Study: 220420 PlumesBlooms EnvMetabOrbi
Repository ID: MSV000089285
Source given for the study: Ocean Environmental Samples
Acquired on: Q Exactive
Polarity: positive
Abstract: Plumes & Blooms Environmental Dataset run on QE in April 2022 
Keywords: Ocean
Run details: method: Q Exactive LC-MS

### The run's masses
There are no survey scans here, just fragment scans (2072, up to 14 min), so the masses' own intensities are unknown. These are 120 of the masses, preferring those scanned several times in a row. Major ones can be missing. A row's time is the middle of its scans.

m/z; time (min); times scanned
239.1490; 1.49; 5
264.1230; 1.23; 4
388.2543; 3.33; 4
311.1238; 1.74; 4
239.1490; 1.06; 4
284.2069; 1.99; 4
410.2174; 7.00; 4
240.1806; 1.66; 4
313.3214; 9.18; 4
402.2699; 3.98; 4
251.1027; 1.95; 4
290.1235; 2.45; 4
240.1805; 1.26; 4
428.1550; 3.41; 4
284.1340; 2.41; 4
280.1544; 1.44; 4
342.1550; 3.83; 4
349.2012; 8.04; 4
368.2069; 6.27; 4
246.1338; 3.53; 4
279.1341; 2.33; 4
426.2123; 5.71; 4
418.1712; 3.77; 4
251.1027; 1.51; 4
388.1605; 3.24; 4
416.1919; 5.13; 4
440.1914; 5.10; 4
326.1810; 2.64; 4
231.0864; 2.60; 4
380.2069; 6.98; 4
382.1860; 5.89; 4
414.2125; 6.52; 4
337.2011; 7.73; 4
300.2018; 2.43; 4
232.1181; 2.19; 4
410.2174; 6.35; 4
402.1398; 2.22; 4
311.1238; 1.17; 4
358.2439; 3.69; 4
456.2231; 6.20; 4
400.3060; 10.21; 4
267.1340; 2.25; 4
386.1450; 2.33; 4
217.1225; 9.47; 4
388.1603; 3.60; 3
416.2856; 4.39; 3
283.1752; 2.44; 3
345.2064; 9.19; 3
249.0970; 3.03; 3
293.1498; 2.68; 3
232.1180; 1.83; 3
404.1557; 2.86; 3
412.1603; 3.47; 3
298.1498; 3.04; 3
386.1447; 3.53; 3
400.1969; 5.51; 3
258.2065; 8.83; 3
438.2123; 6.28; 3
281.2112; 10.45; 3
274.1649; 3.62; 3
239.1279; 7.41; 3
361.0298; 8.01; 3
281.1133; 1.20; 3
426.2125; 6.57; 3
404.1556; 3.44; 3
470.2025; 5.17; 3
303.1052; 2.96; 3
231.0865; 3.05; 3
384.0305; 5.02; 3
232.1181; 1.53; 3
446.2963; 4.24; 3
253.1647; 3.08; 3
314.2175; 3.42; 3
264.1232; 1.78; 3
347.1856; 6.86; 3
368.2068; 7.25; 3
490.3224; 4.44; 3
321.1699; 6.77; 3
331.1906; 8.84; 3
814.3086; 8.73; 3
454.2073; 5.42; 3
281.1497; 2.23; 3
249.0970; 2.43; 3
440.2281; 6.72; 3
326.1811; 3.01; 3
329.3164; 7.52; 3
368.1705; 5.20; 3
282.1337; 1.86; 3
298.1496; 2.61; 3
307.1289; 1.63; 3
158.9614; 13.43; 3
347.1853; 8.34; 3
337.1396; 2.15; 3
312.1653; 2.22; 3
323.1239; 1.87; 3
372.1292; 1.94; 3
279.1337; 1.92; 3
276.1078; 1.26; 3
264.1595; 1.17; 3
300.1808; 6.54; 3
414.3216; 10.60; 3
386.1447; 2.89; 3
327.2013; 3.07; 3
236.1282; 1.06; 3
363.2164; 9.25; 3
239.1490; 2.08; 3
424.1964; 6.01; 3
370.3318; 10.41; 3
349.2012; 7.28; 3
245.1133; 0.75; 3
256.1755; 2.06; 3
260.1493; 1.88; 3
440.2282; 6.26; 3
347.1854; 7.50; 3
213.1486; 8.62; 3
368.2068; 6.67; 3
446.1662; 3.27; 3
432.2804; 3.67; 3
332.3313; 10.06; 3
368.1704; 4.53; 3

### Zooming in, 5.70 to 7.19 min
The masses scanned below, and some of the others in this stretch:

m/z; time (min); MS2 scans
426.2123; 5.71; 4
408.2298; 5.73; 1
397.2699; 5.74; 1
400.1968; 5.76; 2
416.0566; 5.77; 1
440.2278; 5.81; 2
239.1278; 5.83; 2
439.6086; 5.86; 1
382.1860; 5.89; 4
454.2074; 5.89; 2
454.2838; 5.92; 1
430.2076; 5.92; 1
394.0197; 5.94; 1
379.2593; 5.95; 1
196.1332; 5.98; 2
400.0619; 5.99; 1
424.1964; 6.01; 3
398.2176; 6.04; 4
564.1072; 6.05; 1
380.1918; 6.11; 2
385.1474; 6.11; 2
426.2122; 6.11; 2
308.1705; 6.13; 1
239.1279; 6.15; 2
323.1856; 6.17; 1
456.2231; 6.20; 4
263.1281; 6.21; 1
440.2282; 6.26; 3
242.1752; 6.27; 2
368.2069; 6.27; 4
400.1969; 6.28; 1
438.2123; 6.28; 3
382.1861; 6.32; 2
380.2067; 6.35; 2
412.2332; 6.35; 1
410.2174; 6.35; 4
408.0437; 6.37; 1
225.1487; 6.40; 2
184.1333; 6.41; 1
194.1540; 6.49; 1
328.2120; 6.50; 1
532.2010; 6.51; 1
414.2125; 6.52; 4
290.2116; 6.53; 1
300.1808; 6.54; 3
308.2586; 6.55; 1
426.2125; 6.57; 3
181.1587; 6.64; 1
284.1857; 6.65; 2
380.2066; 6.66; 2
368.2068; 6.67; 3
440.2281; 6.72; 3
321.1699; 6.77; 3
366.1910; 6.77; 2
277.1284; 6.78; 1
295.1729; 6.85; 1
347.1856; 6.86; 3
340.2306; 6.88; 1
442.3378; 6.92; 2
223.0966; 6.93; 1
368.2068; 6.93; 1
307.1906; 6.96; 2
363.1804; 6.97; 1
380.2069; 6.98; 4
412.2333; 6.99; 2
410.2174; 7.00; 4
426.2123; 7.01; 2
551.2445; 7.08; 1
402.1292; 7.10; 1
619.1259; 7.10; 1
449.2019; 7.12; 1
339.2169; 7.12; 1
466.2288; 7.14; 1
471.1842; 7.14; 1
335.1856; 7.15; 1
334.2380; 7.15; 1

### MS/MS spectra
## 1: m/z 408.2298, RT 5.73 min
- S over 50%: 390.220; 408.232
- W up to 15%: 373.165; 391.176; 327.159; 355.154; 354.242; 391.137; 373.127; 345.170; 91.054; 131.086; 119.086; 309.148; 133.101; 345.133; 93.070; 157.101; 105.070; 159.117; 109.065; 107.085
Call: Losses from the precursor: H2O to 390.220. Small ions: 91.054 C7H7+. Candidate ion formulas, none certain: C23H35ClNO3+, score 0.25; C22H35NO4P+, score 0.16. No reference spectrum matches.

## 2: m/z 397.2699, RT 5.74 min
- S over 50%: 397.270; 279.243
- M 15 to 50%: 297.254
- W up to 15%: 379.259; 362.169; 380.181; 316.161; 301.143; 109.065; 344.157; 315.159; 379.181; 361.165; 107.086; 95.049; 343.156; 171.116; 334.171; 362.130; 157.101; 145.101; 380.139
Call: Losses from the precursor: H2O to 379.259. Candidate ion formulas, none certain: C21H37N2O5+, score 0.87. If right, neutral C21H36N2O5, [M+H]+. If C21H37N2O5+: fragments: 379.259 C21H35N2O4+, 297.254 C17H33N2O2+, 279.243 C17H31N2O+, 157.101 C12H13+, 145.101 C11H13+, 109.065 C7H9O+, 107.086 C8H11+, 95.049 C6H7O+. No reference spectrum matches.

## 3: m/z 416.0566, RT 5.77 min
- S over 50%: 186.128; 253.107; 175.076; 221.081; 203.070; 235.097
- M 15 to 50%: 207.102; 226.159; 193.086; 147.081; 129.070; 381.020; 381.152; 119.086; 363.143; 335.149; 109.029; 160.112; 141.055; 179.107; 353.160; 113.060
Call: Losses from the precursor: H2O + NH3 to 381.020. Small ions: 160.112 C11H14N+, 141.055 C7H9O3+, 129.070 C10H9+, 119.086 C9H11+, 113.060 C6H9O2+, 109.029 C6H5O2+. Candidate ion formulas, none certain: C17H19ClNO7S+, score 0.20. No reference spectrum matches.

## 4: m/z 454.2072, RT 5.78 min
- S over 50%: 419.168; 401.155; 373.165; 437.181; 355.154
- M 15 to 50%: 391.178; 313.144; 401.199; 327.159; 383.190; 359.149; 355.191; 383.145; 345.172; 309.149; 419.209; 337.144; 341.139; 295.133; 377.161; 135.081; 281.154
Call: Likely formula C22H28O9 ([M+NH4]+, ion C22H32NO9+).
Annotated peaks:
  m/z 437.181 C22H29O9+ loss of NH3
  m/z 377.161 C20H25O7+ loss of C2H7NO2
  m/z 373.165 C21H25O6+
  m/z 359.149 C20H23O6+
  m/z 355.154 C21H23O5+
  m/z 341.139 C20H21O5+
  m/z 337.144 C21H21O4+
  m/z 327.159 C20H23O4+
  m/z 313.144 C19H21O4+
  m/z 309.149 C20H21O3+
  m/z 295.133 C19H19O3+
  m/z 281.154 C19H21O2+
  m/z 135.081 C9H11O+

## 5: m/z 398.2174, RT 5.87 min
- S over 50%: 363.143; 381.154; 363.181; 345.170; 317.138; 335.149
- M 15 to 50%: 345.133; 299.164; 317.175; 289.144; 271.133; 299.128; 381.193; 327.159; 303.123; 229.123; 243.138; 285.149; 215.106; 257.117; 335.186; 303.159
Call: Likely formula C20H28O7 ([M+NH4]+, ion C20H32NO7+).
Annotated peaks:
  m/z 363.181 C20H27O6+ loss of H2O + NH3
  m/z 345.170 C20H25O5+ loss of 2 H2O + NH3
  m/z 335.186 C19H27O5+ loss of CH5NO2
  m/z 335.149 C18H23O6+
  m/z 327.159 C20H23O4+
  m/z 317.175 C19H25O4+
  m/z 317.138 C18H21O5+
  m/z 303.159 C18H23O4+
  m/z 303.123 C17H19O5+
  m/z 299.164 C19H23O3+
  m/z 299.128 C18H19O4+
  m/z 289.144 C17H21O4+
  m/z 285.149 C18H21O3+
  m/z 271.133 C17H19O3+
  m/z 215.106 C14H15O2+

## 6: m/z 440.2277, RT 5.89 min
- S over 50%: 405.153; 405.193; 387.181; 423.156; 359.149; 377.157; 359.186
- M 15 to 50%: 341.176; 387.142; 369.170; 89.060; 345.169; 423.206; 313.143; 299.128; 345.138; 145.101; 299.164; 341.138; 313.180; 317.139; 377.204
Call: Likely formula C22H30O8 ([M+NH4]+, ion C22H34NO8+).
Annotated peaks:
  m/z 387.181 C22H27O6+ loss of 2 H2O + NH3
  m/z 369.170 C22H25O5+
  m/z 359.186 C21H27O5+
  m/z 359.149 C20H23O6+
  m/z 341.176 C21H25O4+
  m/z 341.138 C20H21O5+
  m/z 313.180 C20H25O3+
  m/z 313.143 C19H21O4+
  m/z 299.164 C19H23O3+
  m/z 145.101 C11H13+
  m/z 89.060 C4H9O2+

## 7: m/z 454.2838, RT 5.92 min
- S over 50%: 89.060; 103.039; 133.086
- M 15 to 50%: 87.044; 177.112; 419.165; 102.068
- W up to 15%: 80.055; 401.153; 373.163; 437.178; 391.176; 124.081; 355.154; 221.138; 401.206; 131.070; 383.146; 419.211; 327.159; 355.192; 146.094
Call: Small ions: 133.086 C6H13O3+, 131.070 C6H11O3+, 103.039 C4H7O3+, 89.060 C4H9O2+, 87.044 C4H7O2+. Possible markers: 133.086 (polyethylene glycol unit), 89.060 (polyethylene glycol unit). Candidate ion formulas, none certain: C21H44NO7S+, score 0.16. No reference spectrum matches.

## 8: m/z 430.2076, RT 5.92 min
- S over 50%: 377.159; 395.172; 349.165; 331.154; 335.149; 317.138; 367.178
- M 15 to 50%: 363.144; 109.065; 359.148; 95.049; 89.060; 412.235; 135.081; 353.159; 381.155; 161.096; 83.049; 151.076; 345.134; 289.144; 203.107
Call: Best ion formula, uncertain: C20H32NO9+.
Annotated peaks:
  m/z 395.172 C20H27O8+ loss of H2O + NH3
  m/z 381.155 C19H25O8+
  m/z 377.159 C20H25O7+ loss of 2 H2O + NH3
  m/z 363.144 C19H23O7+
  m/z 353.159 C18H25O7+ loss of C2H7NO2
  m/z 349.165 C19H25O6+
  m/z 345.134 C19H21O6+
  m/z 335.149 C18H23O6+
  m/z 331.154 C19H23O5+
  m/z 317.138 C18H21O5+
  m/z 289.144 C17H21O4+
  m/z 203.107 C13H15O2+
  m/z 161.096 C11H13O+
  m/z 151.076 C9H11O2+
  m/z 135.081 C9H11O+
  m/z 109.065 C7H9O+
  m/z 95.049 C6H7O+
  m/z 89.060 C4H9O2+
  m/z 83.049 C5H7O+

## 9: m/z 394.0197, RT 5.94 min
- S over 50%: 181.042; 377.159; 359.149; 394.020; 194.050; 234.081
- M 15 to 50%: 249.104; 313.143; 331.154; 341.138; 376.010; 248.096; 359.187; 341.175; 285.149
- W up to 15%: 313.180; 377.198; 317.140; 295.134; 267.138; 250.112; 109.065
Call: Losses from the precursor: H2O to 376.010. Small ions: 109.065 C7H9O+. Formula: undetermined. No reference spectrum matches.

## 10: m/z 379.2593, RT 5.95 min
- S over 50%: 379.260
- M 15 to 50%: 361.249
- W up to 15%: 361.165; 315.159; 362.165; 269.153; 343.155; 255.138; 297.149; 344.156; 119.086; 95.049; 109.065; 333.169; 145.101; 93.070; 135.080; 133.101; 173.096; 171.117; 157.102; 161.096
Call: Best ion formula, uncertain: C21H35N2O4+.
Annotated peaks:
  m/z 379.260 C21H35N2O4+ precursor
  m/z 361.249 C21H33N2O3+ loss of H2O
  m/z 269.153 C18H21O2+
  m/z 173.096 C12H13O+
  m/z 171.117 C13H15+
  m/z 161.096 C11H13O+
  m/z 157.102 C12H13+
  m/z 145.101 C11H13+
  m/z 135.080 C9H11O+
  m/z 133.101 C10H13+
  m/z 119.086 C9H11+
  m/z 109.065 C7H9O+
  m/z 95.049 C6H7O+
  m/z 93.070 C7H9+

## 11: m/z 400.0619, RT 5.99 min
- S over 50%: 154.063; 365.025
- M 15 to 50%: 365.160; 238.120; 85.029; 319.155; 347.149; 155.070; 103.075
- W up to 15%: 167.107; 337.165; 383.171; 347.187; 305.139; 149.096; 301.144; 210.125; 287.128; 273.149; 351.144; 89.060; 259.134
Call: Losses from the precursor: H2O + NH3 to 365.025. Small ions: 167.107 C10H15O2+, 155.070 C8H11O3+, 149.096 C10H13O+, 103.075 C5H11O2+, 89.060 C4H9O2+, 85.029 C4H5O2+. Candidate ion formulas, none certain: C17H19ClNO6S+, score 0.16. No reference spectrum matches.

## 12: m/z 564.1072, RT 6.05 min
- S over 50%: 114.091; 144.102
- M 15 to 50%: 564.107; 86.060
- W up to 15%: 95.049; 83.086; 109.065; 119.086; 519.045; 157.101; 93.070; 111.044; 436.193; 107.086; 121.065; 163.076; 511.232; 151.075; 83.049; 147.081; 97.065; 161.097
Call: Small ions: 157.101 C12H13+, 144.102 C7H14NO2+, 121.065 C8H9O+, 119.086 C9H11+, 114.091 C6H12NO+, 111.044 C6H7O2+, 109.065 C7H9O+, 107.086 C8H11+, 97.065 C6H9O+, 95.049 C6H7O+, 93.070 C7H9+, 86.060 C4H8NO+, 83.086 C6H11+, 83.049 C5H7O+. Formula: undetermined. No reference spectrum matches.

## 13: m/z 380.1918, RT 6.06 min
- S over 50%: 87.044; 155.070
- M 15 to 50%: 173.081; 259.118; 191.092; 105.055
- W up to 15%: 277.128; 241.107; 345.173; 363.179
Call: Likely CC(O)CC(=O)OC(C)CC(=O)OC(C)CC(=O)OC(C)CC(=O)O (C16H26O9, [M+NH4]+). Class: Carboxylic acids and derivatives.
Chance of each structure for C16H26O9 [M+NH4]+:
  CC(O)CC(=O)OC(C)CC(=O)OC(C)CC(=O)OC(C)CC(=O)O 0.71
  other 0.29
Annotated peaks:
  m/z 277.128 C12H21O7+ loss of C4H9NO2
  m/z 259.118 C12H19O6+ loss of C4H11NO3
  m/z 191.092 C8H15O5+ loss of C8H15NO4
  m/z 173.081 C8H13O4+
  m/z 155.070 C8H11O3+
  m/z 105.055 C4H9O3+
  m/z 87.044 C4H7O2+

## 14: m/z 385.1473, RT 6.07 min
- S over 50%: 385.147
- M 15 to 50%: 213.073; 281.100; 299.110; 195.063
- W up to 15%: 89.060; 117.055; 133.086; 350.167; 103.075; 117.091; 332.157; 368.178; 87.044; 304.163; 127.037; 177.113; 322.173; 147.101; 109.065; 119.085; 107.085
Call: Elutes with scan 13, and the two masses fit one molecule, C16H26O9, as [M+NH4]+ there and [M+Na]+ here. [M+Na]+ of C16H26O9; best candidate, uncertain: CC(O)CC(=O)OC(C)CC(=O)OC(C)CC(=O)OC(C)CC(=O)O.
Chance of each structure for C16H26O9 [M+Na]+:
  CC(O)CC(=O)OC(C)CC(=O)OC(C)CC(=O)OC(C)CC(=O)O 0.54
  other 0.46
Annotated peaks:
  m/z 385.147 C16H26NaO9+ precursor
  m/z 299.110 C12H20NaO7+ loss of C4H6O2
  m/z 281.100 C12H18NaO6+ loss of C4H8O3
  m/z 213.073 C8H14NaO5+ loss of C8H12O4
  m/z 195.063 C8H12NaO4+ loss of C8H14O5
  m/z 177.113 C8H17O4+
  m/z 147.101 C7H15O3+
  m/z 133.086 C6H13O3+
  m/z 127.037 C4H8NaO3+
  m/z 119.085 C9H11+
  m/z 117.091 C6H13O2+
  m/z 117.055 C5H9O3+
  m/z 109.065 C7H9O+
  m/z 107.085 C8H11+
  m/z 103.075 C5H11O2+
  m/z 89.060 C4H9O2+
  m/z 87.044 C4H7O2+

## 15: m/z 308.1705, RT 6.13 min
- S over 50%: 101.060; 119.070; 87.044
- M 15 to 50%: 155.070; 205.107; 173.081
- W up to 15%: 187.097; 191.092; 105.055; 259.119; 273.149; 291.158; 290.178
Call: [M+NH4]+ of C13H22O7; best candidate, uncertain: COC(=O)CC(C)OC(=O)CC(C)OC(=O)CC(C)O. Class: Carboxylic acids and derivatives.
Chance of each structure for C13H22O7 [M+NH4]+:
  COC(=O)CC(C)OC(=O)CC(C)OC(=O)CC(C)O 0.51
  other 0.49
Annotated peaks:
  m/z 205.107 C9H17O5+ loss of C4H9NO2
  m/z 191.092 C8H15O5+ loss of C5H11NO2
  m/z 187.097 C9H15O4+ loss of C4H11NO3
  m/z 173.081 C8H13O4+ loss of C5H13NO3
  m/z 155.070 C8H11O3+
  m/z 119.070 C5H11O3+ loss of C8H15NO4
  m/z 105.055 C4H9O3+
  m/z 101.060 C5H9O2+
  m/z 87.044 C4H7O2+

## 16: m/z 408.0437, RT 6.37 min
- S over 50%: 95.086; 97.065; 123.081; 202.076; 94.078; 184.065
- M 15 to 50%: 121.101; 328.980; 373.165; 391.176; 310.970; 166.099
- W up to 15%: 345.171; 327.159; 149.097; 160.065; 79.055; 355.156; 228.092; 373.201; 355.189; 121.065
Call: Small ions: 149.097 C10H13O+, 123.081 C8H11O+, 121.101 C9H13+, 121.065 C8H9O+, 97.065 C6H9O+, 95.086 C7H11+, 79.055 C6H7+. Candidate ion formulas, none certain: C12H15N3O11P+, score 0.10. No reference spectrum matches.

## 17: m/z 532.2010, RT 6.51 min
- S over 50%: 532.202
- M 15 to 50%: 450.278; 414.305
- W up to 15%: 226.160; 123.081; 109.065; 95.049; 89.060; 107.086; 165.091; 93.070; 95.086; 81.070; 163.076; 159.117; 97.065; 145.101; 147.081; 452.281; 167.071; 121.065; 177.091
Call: Small ions: 167.071 C9H11O3+, 165.091 C10H13O2+, 159.117 C12H15+, 145.101 C11H13+, 123.081 C8H11O+, 121.065 C8H9O+, 109.065 C7H9O+, 107.086 C8H11+, 97.065 C6H9O+, 95.086 C7H11+, 95.049 C6H7O+, 93.070 C7H9+, 89.060 C4H9O2+, 81.070 C6H9+. Possible markers: 89.060 (polyethylene glycol unit). Formula: undetermined. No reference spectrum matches.

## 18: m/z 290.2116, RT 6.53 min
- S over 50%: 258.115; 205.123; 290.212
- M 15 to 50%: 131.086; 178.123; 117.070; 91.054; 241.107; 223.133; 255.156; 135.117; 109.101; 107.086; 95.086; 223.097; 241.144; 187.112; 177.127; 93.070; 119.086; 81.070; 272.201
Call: Composition C18H28NO2+; not identified further.
Annotated peaks:
  m/z 290.212 C18H28NO2+ precursor
  m/z 272.201 C18H26NO+ loss of H2O
  m/z 205.123 C13H17O2+ loss of C5H11N
  m/z 187.112 C13H15O+ loss of C5H13NO
  m/z 178.123 C11H16NO+ loss of C7H12O
  m/z 177.127 C12H17O+ loss of C6H11NO
  m/z 135.117 C10H15+ loss of C8H13NO2
  m/z 131.086 C10H11+ loss of C8H17NO2
  m/z 119.086 C9H11+ loss of C9H17NO2
  m/z 117.070 C9H9+ loss of C9H19NO2
  m/z 109.101 C8H13+ loss of C10H15NO2
  m/z 107.086 C8H11+ loss of C10H17NO2
  m/z 95.086 C7H11+ loss of C11H17NO2
  m/z 93.070 C7H9+ loss of C11H19NO2
  m/z 91.054 C7H7+ loss of C11H21NO2
  m/z 81.070 C6H9+

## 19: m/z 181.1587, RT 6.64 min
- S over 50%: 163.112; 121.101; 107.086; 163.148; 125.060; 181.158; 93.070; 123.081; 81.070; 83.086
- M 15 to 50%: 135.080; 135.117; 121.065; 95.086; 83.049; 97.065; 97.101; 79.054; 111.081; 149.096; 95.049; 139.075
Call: Composition C12H21O+; not identified further.
Annotated peaks:
  m/z 181.158 C12H21O+ precursor
  m/z 163.148 C12H19+ loss of H2O
  m/z 135.117 C10H15+ loss of C2H6O
  m/z 123.081 C8H11O+ loss of C4H10
  m/z 121.101 C9H13+ loss of C3H8O
  m/z 111.081 C7H11O+ loss of C5H10
  m/z 107.086 C8H11+ loss of C4H10O
  m/z 97.101 C7H13+ loss of C5H8O
  m/z 97.065 C6H9O+ loss of C6H12
  m/z 95.086 C7H11+ loss of C5H10O
  m/z 95.049 C6H7O+ loss of C6H14
  m/z 93.070 C7H9+ loss of C5H12O
  m/z 83.086 C6H11+ loss of C6H10O
  m/z 83.049 C5H7O+ loss of C7H14
  m/z 81.070 C6H9+ loss of C6H12O
  m/z 79.054 C6H7+ loss of C6H14O

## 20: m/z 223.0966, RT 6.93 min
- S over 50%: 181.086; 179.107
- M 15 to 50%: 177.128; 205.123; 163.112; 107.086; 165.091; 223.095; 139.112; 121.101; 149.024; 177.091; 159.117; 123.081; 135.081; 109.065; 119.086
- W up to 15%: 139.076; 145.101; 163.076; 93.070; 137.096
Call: Likely formula C12H14O4 ([M+H]+, ion C12H15O4+).
Annotated peaks:
  m/z 223.095 C12H15O4+ precursor
  m/z 181.086 C10H13O3+ loss of C2H2O
  m/z 179.107 C11H15O2+ loss of CO2
  m/z 177.091 C11H13O2+ loss of CH2O2
  m/z 165.091 C10H13O2+ loss of C2H2O2
  m/z 163.076 C10H11O2+ loss of C2H4O2
  m/z 149.024 C8H5O3+ loss of C4H10O
  m/z 145.101 C11H13+ loss of CH2O4
  m/z 139.112 C9H15O+ loss of C3O3
  m/z 139.076 C8H11O2+ loss of C4H4O2
  m/z 137.096 C9H13O+ loss of C3H2O3
  m/z 135.081 C9H11O+ loss of C3H4O3
  m/z 123.081 C8H11O+ loss of C4H4O3
  m/z 121.101 C9H13+ loss of C3H2O4
  m/z 119.086 C9H11+ loss of C3H4O4
  m/z 109.065 C7H9O+ loss of C5H6O3
  m/z 107.086 C8H11+ loss of C4H4O4
  m/z 93.070 C7H9+ loss of C5H6O4

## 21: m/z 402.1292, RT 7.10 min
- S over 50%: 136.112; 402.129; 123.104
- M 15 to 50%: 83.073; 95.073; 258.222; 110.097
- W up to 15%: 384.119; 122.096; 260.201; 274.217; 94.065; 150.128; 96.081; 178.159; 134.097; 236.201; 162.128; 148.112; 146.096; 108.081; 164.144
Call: Losses from the precursor: H2O to 384.119. Candidate ion formulas, none certain: C19H20N3O7+, score 0.55. If right, neutral C19H19N3O7, [M+H]+. If C19H20N3O7+: fragment formulas: 384.119 C19H18N3O6+, 162.128 C11H16N+, 148.112 C10H14N+, 146.096 C10H12N+, 136.112 C9H14N+, 134.097 C9H12N+, 122.096 C8H12N+, 110.097 C7H12N+, 108.081 C7H10N+, 96.081 C6H10N+, 94.065 C6H8N+. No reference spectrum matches.

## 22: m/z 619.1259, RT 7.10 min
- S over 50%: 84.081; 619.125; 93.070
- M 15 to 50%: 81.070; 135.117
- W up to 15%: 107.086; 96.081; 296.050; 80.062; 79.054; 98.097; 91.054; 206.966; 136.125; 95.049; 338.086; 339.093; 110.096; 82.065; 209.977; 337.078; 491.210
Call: Small ions: 135.117 C10H15+, 107.086 C8H11+, 98.097 C6H12N+, 96.081 C6H10N+, 95.049 C6H7O+, 93.070 C7H9+, 91.054 C7H7+, 84.081 C5H10N+, 81.070 C6H9+, 79.054 C6H7+. Possible markers: 84.081 (lysine or pipecolate immonium). Formula: undetermined. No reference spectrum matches.

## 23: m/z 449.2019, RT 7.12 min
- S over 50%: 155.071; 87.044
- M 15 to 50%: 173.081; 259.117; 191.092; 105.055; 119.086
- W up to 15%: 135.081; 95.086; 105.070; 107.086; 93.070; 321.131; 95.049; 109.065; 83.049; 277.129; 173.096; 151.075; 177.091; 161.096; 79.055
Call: [M+H]+ of C20H32O11; a weak lead is CC(O)CC(=O)OC(C)CC(=O)OC(C)CC(=O)OC(C)CC(=O)OC(C)CC(=O)O or something close to it. Class: Carboxylic acids and derivatives.
Chance of each structure for C20H32O11 [M+H]+:
  CC(O)CC(=O)OC(C)CC(=O)OC(C)CC(=O)OC(C)CC(=O)OC(C)CC(=O)O 0.31
  other 0.69
Annotated peaks:
  m/z 277.129 C12H21O7+ loss of C8H12O4
  m/z 259.117 C12H19O6+ loss of C8H14O5
  m/z 191.092 C8H15O5+
  m/z 177.091 C11H13O2+
  m/z 173.096 C12H13O+
  m/z 173.081 C8H13O4+
  m/z 161.096 C11H13O+
  m/z 155.071 C8H11O3+
  m/z 151.075 C9H11O2+
  m/z 135.081 C9H11O+
  m/z 119.086 C9H11+
  m/z 109.065 C7H9O+
  m/z 107.086 C8H11+
  m/z 105.070 C8H9+
  m/z 105.055 C4H9O3+
  m/z 95.086 C7H11+
  m/z 95.049 C6H7O+
  m/z 93.070 C7H9+
  m/z 87.044 C4H7O2+
  m/z 83.049 C5H7O+
  m/z 79.055 C6H7+

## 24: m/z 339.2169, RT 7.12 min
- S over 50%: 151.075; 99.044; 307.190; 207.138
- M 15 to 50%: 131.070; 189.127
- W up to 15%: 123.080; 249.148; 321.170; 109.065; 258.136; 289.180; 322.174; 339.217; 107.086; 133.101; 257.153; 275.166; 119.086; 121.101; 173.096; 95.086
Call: Likely formula C19H30O5 ([M+H]+, ion C19H31O5+).
Annotated peaks:
  m/z 339.217 C19H31O5+ precursor
  m/z 307.190 C18H27O4+ loss of CH4O
  m/z 289.180 C18H25O3+
  m/z 257.153 C17H21O2+
  m/z 249.148 C15H21O3+ loss of C4H10O2
  m/z 207.138 C13H19O2+ loss of C6H12O3
  m/z 189.127 C13H17O+ loss of C6H14O4
  m/z 173.096 C12H13O+
  m/z 151.075 C9H11O2+ loss of C10H20O3
  m/z 133.101 C10H13+
  m/z 131.070 C6H11O3+
  m/z 123.080 C8H11O+
  m/z 121.101 C9H13+
  m/z 119.086 C9H11+
  m/z 109.065 C7H9O+
  m/z 107.086 C8H11+
  m/z 99.044 C5H7O2+
  m/z 95.086 C7H11+

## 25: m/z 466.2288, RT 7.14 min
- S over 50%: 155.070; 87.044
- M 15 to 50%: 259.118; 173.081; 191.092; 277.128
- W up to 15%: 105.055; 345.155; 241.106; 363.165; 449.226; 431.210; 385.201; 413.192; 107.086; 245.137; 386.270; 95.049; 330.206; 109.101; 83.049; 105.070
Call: Appears at about the same time as scan 23, and together they fit one molecule, C20H32O11, as [M+H]+ there and [M+NH4]+ here. Likely CC(O)CC(=O)OC(C)CC(=O)OC(C)CC(=O)OC(C)CC(=O)OC(C)CC(=O)O (C20H32O11, [M+NH4]+). Class: Carboxylic acids and derivatives.
Chance of each structure for C20H32O11 [M+NH4]+:
  CC(O)CC(=O)OC(C)CC(=O)OC(C)CC(=O)OC(C)CC(=O)OC(C)CC(=O)O 0.72
  other 0.28
Annotated peaks:
  m/z 363.165 C16H27O9+ loss of C4H9NO2
  m/z 345.155 C16H25O8+ loss of C4H11NO3
  m/z 277.128 C12H21O7+ loss of C8H15NO4
  m/z 259.118 C12H19O6+
  m/z 191.092 C8H15O5+
  m/z 173.081 C8H13O4+
  m/z 155.070 C8H11O3+
  m/z 105.055 C4H9O3+
  m/z 87.044 C4H7O2+

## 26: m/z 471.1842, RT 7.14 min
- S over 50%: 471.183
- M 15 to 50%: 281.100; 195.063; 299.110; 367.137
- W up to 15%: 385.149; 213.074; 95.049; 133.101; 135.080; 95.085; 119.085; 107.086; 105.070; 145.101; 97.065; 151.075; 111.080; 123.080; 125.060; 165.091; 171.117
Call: Elutes with scan 25, and the two masses fit one molecule, C20H32O11, as [M+NH4]+ there and [M+Na]+ here. Likely CC(O)CC(=O)OC(C)CC(=O)OC(C)CC(=O)OC(C)CC(=O)OC(C)CC(=O)O (C20H32O11, [M+Na]+). Class: Carboxylic acids and derivatives.
Chance of each structure for C20H32O11 [M+Na]+:
  CC(O)CC(=O)OC(C)CC(=O)OC(C)CC(=O)OC(C)CC(=O)OC(C)CC(=O)O 0.72
  other 0.28
Annotated peaks:
  m/z 471.183 C20H32NaO11+ precursor
  m/z 385.149 C18H25O9+
  m/z 367.137 C16H24NaO8+ loss of C4H8O3
  m/z 299.110 C12H20NaO7+ loss of C8H12O4
  m/z 281.100 C12H18NaO6+ loss of C8H14O5
  m/z 213.074 C8H14NaO5+
  m/z 195.063 C8H12NaO4+
  m/z 171.117 C13H15+
  m/z 165.091 C10H13O2+
  m/z 151.075 C9H11O2+
  m/z 145.101 C11H13+
  m/z 135.080 C9H11O+
  m/z 133.101 C10H13+
  m/z 125.060 C7H9O2+
  m/z 123.080 C8H11O+
  m/z 119.085 C9H11+
  m/z 111.080 C7H11O+
  m/z 107.086 C8H11+
  m/z 105.070 C8H9+
  m/z 97.065 C6H9O+
  m/z 95.085 C7H11+
  m/z 95.049 C6H7O+

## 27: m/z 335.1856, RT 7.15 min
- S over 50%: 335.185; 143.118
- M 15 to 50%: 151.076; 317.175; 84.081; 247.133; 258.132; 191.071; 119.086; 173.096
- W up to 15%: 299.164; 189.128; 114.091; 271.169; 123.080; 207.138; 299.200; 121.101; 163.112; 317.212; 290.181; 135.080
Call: Losses from the precursor: H2O to 317.175, 2 H2O to 299.164, CH2O2 + H2O to 271.169, C6H10O4 to 189.128. Small ions: 163.112 C11H15O+, 151.076 C9H11O2+, 143.118 C7H15N2O+, 135.080 C9H11O+, 123.080 C8H11O+, 121.101 C9H13+, 119.086 C9H11+, 114.091 C6H12NO+, 84.081 C5H10N+. Possible markers: 84.081 (lysine or pipecolate immonium). Formula: undetermined. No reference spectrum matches.

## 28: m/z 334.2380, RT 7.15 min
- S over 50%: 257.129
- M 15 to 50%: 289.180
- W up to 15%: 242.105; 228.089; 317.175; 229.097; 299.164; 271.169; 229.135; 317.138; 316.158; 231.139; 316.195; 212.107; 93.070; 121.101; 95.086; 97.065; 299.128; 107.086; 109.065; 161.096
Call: Likely formula C20H28O3 ([M+NH4]+, ion C20H32NO3+). Much of the strong signal is not assigned to this ion.

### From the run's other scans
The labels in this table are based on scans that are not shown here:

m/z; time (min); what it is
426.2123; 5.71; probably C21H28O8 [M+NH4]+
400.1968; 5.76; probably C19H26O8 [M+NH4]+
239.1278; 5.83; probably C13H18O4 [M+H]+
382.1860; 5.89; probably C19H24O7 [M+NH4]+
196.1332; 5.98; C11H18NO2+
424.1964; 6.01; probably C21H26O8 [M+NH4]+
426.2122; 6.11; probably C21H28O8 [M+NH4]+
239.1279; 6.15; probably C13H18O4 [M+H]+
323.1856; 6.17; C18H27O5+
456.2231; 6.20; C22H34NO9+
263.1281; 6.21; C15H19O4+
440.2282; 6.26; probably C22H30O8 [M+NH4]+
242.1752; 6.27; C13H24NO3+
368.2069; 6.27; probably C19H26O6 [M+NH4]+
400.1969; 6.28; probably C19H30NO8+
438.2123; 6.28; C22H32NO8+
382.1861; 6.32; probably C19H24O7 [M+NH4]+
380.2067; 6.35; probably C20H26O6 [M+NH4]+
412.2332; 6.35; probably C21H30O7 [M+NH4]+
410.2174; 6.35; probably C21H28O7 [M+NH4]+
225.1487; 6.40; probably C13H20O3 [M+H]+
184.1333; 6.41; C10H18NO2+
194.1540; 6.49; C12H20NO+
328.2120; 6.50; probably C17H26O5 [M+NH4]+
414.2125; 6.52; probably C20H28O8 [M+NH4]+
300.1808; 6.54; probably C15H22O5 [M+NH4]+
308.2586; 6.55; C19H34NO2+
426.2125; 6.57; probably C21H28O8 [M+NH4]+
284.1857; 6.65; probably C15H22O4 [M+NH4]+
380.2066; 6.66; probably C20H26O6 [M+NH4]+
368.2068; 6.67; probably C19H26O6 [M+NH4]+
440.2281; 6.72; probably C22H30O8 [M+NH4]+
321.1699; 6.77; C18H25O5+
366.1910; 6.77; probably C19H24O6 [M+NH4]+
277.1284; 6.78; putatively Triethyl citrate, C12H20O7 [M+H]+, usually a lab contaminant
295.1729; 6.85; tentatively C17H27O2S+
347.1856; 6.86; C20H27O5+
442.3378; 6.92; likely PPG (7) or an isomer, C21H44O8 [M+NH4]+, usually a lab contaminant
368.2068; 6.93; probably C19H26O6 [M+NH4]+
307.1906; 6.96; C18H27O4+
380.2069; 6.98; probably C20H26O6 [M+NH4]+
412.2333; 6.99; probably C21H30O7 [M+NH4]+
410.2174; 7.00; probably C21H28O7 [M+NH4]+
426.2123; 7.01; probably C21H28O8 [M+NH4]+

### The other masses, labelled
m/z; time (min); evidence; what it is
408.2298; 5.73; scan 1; unknown
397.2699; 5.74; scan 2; unknown
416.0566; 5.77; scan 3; unknown
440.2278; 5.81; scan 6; probably C22H30O8 [M+NH4]+
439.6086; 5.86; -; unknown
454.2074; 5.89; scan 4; probably C22H28O9 [M+NH4]+
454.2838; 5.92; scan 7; unknown
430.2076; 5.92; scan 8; tentatively C20H32NO9+
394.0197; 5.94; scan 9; unknown
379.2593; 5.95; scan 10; tentatively C21H35N2O4+
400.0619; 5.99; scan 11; unknown
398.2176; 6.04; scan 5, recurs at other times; probably C20H28O7 [M+NH4]+ (perhaps background, or a peak's tail)
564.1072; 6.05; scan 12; unknown
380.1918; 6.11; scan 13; likely CC(O)CC(=O)OC(C)CC(=O)OC(C)CC(=O)OC(C)CC(=O)O, C16H26O9 [M+NH4]+
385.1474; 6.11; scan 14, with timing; probably [M+Na]+ of the molecule that gives 380.1918 (C16H26O9)
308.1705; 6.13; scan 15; tentatively COC(=O)CC(C)OC(=O)CC(C)OC(=O)CC(C)O, C13H22O7 [M+NH4]+
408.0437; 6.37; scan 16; unknown
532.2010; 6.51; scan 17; unknown
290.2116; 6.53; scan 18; C18H28NO2+
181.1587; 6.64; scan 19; C12H21O+
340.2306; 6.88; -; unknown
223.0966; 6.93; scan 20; probably C12H14O4 [M+H]+
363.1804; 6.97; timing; probably [M+H]+ of the molecule that gives 380.2069 (C20H26O6)
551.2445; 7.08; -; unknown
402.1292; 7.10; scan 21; unknown
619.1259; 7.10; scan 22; unknown
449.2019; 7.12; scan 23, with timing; probably [M+H]+ of the molecule that gives 466.2288 (C20H32O11)
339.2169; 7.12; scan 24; probably C19H30O5 [M+H]+
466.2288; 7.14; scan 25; likely CC(O)CC(=O)OC(C)CC(=O)OC(C)CC(=O)OC(C)CC(=O)OC(C)CC(=O)O, C20H32O11 [M+NH4]+
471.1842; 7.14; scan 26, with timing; probably [M+Na]+ of the molecule that gives 466.2288 (C20H32O11)
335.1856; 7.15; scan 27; unknown
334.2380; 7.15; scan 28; probably C20H28O3 [M+NH4]+ (the spectrum may be mixed)

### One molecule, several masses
- At 6.11 min, 2 masses probably come from one molecule, likely CC(O)CC(=O)OC(C)CC(=O)OC(C)CC(=O)OC(C)CC(=O)O (C16H26O9): 380.1918 [M+NH4]+ and 385.1474 [M+Na]+.
- At 6.98 min, 2 masses probably come from one molecule, C20H26O6: 380.2069 [M+NH4]+ and 363.1804 [M+H]+.
- At 7.14 min, 3 masses probably come from one molecule, likely CC(O)CC(=O)OC(C)CC(=O)OC(C)CC(=O)OC(C)CC(=O)OC(C)CC(=O)O (C20H32O11): 466.2288 [M+NH4]+, 449.2019 [M+H]+ and 471.1842 [M+Na]+.